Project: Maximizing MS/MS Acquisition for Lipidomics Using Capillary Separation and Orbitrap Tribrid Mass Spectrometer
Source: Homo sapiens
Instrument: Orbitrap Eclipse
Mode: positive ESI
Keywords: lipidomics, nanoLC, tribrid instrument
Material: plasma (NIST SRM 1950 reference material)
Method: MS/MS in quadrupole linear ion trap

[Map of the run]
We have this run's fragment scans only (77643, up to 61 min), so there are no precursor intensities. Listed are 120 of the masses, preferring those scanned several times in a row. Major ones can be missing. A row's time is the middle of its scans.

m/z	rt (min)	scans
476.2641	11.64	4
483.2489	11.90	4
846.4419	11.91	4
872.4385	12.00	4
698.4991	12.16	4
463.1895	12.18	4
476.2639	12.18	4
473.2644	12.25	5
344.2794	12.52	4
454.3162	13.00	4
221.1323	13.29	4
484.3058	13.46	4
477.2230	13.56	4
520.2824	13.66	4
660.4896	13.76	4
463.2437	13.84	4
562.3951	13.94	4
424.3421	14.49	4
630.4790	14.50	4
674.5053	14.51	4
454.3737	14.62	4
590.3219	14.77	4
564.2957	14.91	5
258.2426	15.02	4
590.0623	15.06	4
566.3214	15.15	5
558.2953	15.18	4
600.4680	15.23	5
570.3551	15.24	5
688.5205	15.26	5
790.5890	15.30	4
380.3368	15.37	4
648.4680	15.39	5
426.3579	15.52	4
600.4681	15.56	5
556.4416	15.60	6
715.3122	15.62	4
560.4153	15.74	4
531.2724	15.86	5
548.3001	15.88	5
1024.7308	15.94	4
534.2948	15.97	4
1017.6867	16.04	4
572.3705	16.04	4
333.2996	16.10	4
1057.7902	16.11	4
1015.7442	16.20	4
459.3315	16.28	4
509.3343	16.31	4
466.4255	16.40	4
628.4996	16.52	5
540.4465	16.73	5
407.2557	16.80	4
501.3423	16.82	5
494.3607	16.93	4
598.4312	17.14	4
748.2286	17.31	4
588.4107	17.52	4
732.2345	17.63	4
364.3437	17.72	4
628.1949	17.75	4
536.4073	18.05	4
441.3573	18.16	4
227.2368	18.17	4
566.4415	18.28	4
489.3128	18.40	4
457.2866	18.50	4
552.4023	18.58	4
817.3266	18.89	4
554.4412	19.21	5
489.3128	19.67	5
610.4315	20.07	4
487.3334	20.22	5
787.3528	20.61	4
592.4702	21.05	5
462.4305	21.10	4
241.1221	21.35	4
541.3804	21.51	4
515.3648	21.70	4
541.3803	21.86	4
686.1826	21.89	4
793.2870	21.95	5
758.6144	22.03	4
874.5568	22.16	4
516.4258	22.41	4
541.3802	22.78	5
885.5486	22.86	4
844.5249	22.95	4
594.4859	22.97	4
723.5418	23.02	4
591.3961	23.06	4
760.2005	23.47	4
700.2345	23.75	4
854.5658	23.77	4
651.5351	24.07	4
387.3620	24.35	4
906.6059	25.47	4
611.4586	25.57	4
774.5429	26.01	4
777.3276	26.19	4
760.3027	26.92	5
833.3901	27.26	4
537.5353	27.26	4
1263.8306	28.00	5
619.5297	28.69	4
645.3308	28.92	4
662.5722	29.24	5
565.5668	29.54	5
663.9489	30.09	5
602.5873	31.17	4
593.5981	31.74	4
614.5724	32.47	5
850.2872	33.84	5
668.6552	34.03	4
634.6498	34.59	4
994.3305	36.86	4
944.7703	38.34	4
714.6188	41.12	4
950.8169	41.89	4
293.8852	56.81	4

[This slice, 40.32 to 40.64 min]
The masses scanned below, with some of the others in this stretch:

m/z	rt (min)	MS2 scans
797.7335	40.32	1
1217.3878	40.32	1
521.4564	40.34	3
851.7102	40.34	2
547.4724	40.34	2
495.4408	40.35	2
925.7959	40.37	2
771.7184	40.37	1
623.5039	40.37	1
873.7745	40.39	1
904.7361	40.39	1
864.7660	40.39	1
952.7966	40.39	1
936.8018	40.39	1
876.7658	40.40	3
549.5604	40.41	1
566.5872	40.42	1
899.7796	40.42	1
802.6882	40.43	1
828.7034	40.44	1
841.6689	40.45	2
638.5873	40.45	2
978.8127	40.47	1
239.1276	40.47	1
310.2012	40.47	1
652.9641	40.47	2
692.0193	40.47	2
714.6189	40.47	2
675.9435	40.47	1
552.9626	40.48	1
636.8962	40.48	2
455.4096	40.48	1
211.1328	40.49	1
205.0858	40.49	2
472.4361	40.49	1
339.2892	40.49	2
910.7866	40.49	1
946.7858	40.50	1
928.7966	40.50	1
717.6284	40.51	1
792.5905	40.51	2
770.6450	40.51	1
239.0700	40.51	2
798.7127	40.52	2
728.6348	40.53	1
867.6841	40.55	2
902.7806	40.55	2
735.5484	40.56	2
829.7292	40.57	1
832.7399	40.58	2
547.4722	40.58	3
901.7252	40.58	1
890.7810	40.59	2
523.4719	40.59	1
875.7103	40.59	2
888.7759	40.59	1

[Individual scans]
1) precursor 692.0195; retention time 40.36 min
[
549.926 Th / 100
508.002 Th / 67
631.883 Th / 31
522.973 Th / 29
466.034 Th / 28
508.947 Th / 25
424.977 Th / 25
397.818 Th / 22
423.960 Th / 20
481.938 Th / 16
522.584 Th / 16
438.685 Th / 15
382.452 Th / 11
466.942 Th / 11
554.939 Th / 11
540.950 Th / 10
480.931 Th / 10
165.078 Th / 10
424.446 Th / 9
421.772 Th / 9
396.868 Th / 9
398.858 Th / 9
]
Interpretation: Likely inorganic or metal-containing ion.

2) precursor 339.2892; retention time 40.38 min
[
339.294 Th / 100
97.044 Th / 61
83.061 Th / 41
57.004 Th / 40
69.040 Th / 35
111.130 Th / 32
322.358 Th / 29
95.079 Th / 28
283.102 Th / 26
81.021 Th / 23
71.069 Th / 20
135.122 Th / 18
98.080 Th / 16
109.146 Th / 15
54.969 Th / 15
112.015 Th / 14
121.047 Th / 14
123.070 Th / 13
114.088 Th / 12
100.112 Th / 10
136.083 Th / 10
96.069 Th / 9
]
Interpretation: No annotation.

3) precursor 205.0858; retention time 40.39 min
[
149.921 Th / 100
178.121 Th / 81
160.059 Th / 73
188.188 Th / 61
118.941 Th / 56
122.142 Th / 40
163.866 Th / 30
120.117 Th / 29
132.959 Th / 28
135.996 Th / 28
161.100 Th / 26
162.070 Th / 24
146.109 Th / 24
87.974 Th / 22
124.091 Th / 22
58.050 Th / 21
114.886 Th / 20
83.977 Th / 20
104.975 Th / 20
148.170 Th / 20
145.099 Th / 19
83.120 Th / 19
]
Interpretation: Best ion formula, uncertain: C12H13O3+. Much of the strong signal is not assigned to this ion.

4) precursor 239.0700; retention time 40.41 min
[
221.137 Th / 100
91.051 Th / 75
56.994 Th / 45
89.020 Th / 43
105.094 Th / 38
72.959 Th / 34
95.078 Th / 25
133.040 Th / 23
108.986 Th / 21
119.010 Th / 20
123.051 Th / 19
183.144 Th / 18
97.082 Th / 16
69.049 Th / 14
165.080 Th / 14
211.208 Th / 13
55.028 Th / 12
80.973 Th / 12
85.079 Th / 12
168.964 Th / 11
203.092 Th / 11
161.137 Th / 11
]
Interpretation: Losses from the precursor: HCl to 203.092.

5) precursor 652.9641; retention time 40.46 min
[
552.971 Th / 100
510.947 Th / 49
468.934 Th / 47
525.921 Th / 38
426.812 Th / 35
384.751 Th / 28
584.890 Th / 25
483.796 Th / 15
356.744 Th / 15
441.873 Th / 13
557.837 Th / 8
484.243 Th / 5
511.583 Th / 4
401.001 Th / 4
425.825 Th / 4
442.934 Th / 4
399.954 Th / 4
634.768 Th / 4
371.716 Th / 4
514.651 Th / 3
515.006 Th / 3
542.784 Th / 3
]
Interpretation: Likely inorganic or metal-containing ion.

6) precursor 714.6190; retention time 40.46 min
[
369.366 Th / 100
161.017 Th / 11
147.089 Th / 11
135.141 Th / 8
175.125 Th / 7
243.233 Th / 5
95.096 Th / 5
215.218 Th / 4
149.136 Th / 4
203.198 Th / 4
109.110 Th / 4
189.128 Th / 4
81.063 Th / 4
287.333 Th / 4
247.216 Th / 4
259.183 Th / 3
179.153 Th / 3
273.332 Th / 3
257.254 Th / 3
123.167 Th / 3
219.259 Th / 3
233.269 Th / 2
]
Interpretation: Best ion formula, uncertain: C49H80NO2+. This scan alone may not settle the call. Much of the strong signal is not assigned to this ion.

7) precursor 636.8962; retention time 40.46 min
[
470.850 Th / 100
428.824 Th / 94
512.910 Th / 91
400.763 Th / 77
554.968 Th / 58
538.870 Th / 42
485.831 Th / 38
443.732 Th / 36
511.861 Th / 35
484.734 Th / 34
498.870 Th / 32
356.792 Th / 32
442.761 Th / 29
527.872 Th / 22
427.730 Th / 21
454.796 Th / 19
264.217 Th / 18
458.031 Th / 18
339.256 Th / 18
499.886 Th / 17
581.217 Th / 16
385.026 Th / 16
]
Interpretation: Likely inorganic or metal-containing ion.

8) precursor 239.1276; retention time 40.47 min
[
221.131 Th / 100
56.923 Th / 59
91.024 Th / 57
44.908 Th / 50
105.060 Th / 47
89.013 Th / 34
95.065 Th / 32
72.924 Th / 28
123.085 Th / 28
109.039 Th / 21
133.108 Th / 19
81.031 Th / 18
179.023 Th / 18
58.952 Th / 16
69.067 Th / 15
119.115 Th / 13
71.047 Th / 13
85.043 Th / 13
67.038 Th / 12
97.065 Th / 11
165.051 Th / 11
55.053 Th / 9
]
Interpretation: No annotation.

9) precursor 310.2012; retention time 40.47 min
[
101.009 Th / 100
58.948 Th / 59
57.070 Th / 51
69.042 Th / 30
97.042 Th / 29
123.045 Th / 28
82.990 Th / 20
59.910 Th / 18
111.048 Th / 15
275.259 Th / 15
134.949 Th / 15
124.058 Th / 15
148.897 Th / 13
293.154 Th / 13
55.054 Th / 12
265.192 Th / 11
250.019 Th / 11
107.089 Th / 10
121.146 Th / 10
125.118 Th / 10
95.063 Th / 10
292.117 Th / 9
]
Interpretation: Best ion formula, uncertain: C17H28NO4+. Much of the strong signal is not assigned to this ion.

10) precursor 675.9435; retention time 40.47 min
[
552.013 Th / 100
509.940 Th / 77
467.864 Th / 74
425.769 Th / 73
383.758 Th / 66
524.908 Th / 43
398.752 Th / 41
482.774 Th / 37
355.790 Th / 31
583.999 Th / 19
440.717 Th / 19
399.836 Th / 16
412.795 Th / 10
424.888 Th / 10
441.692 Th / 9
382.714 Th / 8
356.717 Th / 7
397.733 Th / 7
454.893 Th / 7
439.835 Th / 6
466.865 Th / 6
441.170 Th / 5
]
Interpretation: Likely inorganic or metal-containing ion.

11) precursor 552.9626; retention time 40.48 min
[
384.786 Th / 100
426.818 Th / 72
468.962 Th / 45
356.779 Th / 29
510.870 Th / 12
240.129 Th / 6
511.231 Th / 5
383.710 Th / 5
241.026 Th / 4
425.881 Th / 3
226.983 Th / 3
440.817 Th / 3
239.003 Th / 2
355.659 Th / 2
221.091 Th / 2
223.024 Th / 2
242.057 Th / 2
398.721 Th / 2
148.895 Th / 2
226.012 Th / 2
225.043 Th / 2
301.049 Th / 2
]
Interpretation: Likely inorganic or metal-containing ion.

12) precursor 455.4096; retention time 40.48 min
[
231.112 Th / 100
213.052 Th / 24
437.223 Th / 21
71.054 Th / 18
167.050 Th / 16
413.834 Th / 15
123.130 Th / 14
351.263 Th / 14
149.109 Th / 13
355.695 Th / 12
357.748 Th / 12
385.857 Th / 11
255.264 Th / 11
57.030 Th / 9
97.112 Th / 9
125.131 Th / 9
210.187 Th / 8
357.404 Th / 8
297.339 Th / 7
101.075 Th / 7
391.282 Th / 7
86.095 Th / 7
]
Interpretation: Best ion formula, uncertain: C28H55O4+. This scan alone may not settle the call. Much of the strong signal is not assigned to this ion.

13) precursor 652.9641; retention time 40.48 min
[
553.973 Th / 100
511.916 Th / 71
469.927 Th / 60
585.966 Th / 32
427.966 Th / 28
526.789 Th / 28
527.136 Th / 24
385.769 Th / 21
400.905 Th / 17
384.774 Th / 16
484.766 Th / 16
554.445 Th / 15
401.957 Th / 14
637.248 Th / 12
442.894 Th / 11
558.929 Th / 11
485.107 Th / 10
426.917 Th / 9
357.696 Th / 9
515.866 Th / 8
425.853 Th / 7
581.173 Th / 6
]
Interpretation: Likely inorganic or metal-containing ion.

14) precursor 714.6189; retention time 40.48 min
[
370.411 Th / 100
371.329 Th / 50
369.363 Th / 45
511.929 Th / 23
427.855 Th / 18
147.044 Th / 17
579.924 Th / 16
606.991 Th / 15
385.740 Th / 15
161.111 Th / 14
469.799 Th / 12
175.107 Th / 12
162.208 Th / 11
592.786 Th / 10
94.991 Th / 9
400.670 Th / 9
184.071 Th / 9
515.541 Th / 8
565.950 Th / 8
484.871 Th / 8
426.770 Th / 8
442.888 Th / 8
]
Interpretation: Ion formula C49H80NO2+; adduct and structure open. This scan alone may not settle the call. Much of the strong signal is not assigned to this ion.

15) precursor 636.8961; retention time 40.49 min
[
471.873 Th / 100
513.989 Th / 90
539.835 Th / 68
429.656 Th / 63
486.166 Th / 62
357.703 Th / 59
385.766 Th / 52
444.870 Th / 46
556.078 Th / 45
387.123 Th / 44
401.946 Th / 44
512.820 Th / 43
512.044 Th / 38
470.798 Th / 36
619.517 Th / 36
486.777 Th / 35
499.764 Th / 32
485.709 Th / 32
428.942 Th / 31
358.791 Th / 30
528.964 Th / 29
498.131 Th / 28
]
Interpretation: Likely inorganic or metal-containing ion.

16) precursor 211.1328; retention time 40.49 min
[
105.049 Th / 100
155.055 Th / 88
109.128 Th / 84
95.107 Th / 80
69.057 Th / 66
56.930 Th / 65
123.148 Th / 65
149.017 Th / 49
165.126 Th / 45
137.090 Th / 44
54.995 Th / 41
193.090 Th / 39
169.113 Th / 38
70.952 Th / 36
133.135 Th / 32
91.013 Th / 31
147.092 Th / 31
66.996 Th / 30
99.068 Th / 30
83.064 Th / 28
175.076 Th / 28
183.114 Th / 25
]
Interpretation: Losses from the precursor: CH2O2 to 165.126.

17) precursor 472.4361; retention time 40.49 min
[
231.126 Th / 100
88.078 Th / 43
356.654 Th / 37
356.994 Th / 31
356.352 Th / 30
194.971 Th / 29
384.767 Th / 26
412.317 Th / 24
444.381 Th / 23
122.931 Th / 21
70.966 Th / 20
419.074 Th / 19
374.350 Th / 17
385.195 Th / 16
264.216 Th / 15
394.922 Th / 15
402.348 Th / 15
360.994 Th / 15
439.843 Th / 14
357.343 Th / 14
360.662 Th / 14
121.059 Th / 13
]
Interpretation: Fragment formulas: 356.352 C22H46NO2+, 264.216 C13H30NO4+. Best ion formula, uncertain: C28H58NO4+.

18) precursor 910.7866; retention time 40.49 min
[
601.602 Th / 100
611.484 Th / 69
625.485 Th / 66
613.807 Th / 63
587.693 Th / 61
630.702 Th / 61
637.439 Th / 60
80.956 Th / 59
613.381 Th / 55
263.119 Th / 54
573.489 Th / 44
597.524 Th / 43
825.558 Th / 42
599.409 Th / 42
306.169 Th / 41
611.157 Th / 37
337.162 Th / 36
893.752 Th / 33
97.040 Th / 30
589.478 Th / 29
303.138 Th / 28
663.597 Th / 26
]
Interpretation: Best ion formula, uncertain: C58H104NO6+. Much of the strong signal is not assigned to this ion.

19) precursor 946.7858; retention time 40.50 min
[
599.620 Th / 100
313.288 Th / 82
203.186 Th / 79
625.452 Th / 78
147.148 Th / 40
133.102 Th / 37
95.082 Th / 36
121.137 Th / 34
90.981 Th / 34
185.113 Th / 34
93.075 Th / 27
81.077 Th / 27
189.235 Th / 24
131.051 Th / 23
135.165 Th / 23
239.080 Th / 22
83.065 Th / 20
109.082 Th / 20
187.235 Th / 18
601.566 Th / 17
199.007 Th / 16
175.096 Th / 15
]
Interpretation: Best ion formula, uncertain: C61H104NO6+.

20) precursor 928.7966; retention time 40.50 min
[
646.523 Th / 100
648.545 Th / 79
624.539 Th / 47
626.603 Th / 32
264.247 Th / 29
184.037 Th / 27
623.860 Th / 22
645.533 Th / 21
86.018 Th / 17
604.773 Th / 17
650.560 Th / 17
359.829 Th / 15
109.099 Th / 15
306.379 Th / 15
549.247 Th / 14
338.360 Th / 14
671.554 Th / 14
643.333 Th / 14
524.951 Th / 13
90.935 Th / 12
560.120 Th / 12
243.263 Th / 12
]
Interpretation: Best ion formula, uncertain: C58H106NO7+.

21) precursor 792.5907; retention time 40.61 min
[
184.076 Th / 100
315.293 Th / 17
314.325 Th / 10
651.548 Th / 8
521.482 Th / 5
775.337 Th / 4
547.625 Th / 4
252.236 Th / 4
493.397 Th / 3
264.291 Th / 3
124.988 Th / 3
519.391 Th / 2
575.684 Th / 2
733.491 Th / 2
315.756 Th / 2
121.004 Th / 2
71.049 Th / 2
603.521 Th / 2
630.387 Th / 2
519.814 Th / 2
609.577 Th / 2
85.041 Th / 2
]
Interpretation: Likely the lipid PC O-38:6 (C46H82NO7P, [M+H]+).

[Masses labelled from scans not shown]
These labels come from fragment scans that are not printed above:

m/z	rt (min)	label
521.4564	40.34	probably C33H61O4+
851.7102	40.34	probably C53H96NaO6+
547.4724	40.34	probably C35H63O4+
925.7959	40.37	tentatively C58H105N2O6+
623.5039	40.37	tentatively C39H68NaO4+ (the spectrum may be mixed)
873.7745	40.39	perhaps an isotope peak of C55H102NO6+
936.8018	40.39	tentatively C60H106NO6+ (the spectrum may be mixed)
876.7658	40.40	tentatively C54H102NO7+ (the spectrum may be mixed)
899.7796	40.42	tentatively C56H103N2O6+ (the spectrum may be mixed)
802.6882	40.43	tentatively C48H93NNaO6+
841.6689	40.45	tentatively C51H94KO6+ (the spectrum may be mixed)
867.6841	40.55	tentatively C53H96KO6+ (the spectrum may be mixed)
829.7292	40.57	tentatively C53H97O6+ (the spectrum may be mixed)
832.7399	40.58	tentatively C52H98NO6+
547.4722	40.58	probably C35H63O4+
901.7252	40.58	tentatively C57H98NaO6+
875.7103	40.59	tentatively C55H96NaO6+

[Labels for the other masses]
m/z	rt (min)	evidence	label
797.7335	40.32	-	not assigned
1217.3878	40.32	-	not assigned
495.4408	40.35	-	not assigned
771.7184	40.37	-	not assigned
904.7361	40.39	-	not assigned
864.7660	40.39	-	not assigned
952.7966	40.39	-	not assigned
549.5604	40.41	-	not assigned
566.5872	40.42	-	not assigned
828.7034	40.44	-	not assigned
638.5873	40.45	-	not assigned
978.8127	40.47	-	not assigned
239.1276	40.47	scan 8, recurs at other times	not assigned (perhaps background, or a peak's tail)
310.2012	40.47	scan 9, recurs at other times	tentatively C17H28NO4+ (the spectrum may be mixed) (perhaps background, or a peak's tail)
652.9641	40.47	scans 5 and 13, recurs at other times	probably an inorganic or metal-containing ion (perhaps background, or a peak's tail)
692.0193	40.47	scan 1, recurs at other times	probably an inorganic or metal-containing ion (perhaps background, or a peak's tail)
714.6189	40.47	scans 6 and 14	tentatively C49H80NO2+ (the spectrum may be mixed)
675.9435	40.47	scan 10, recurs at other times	probably an inorganic or metal-containing ion (perhaps background, or a peak's tail)
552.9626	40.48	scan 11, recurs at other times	probably an inorganic or metal-containing ion (perhaps background, or a peak's tail)
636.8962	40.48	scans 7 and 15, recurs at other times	probably an inorganic or metal-containing ion (perhaps background, or a peak's tail)
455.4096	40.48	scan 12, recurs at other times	tentatively C28H55O4+ (the spectrum may be mixed) (perhaps background, or a peak's tail)
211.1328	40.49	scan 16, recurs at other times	not assigned (perhaps background, or a peak's tail)
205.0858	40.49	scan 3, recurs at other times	tentatively C12H13O3+ (the spectrum may be mixed) (perhaps background, or a peak's tail)
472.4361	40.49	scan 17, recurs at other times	tentatively C28H58NO4+ (perhaps background, or a peak's tail)
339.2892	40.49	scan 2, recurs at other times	not assigned (perhaps background, or a peak's tail)
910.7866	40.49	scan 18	tentatively C58H104NO6+ (the spectrum may be mixed)
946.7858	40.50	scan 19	tentatively C61H104NO6+
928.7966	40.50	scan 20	tentatively C58H106NO7+
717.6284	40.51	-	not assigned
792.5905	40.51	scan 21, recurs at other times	likely PC O-38:6, C46H82NO7P [M+H]+ (perhaps background, or a peak's tail)
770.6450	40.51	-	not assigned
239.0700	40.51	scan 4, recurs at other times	not assigned (perhaps background, or a peak's tail)
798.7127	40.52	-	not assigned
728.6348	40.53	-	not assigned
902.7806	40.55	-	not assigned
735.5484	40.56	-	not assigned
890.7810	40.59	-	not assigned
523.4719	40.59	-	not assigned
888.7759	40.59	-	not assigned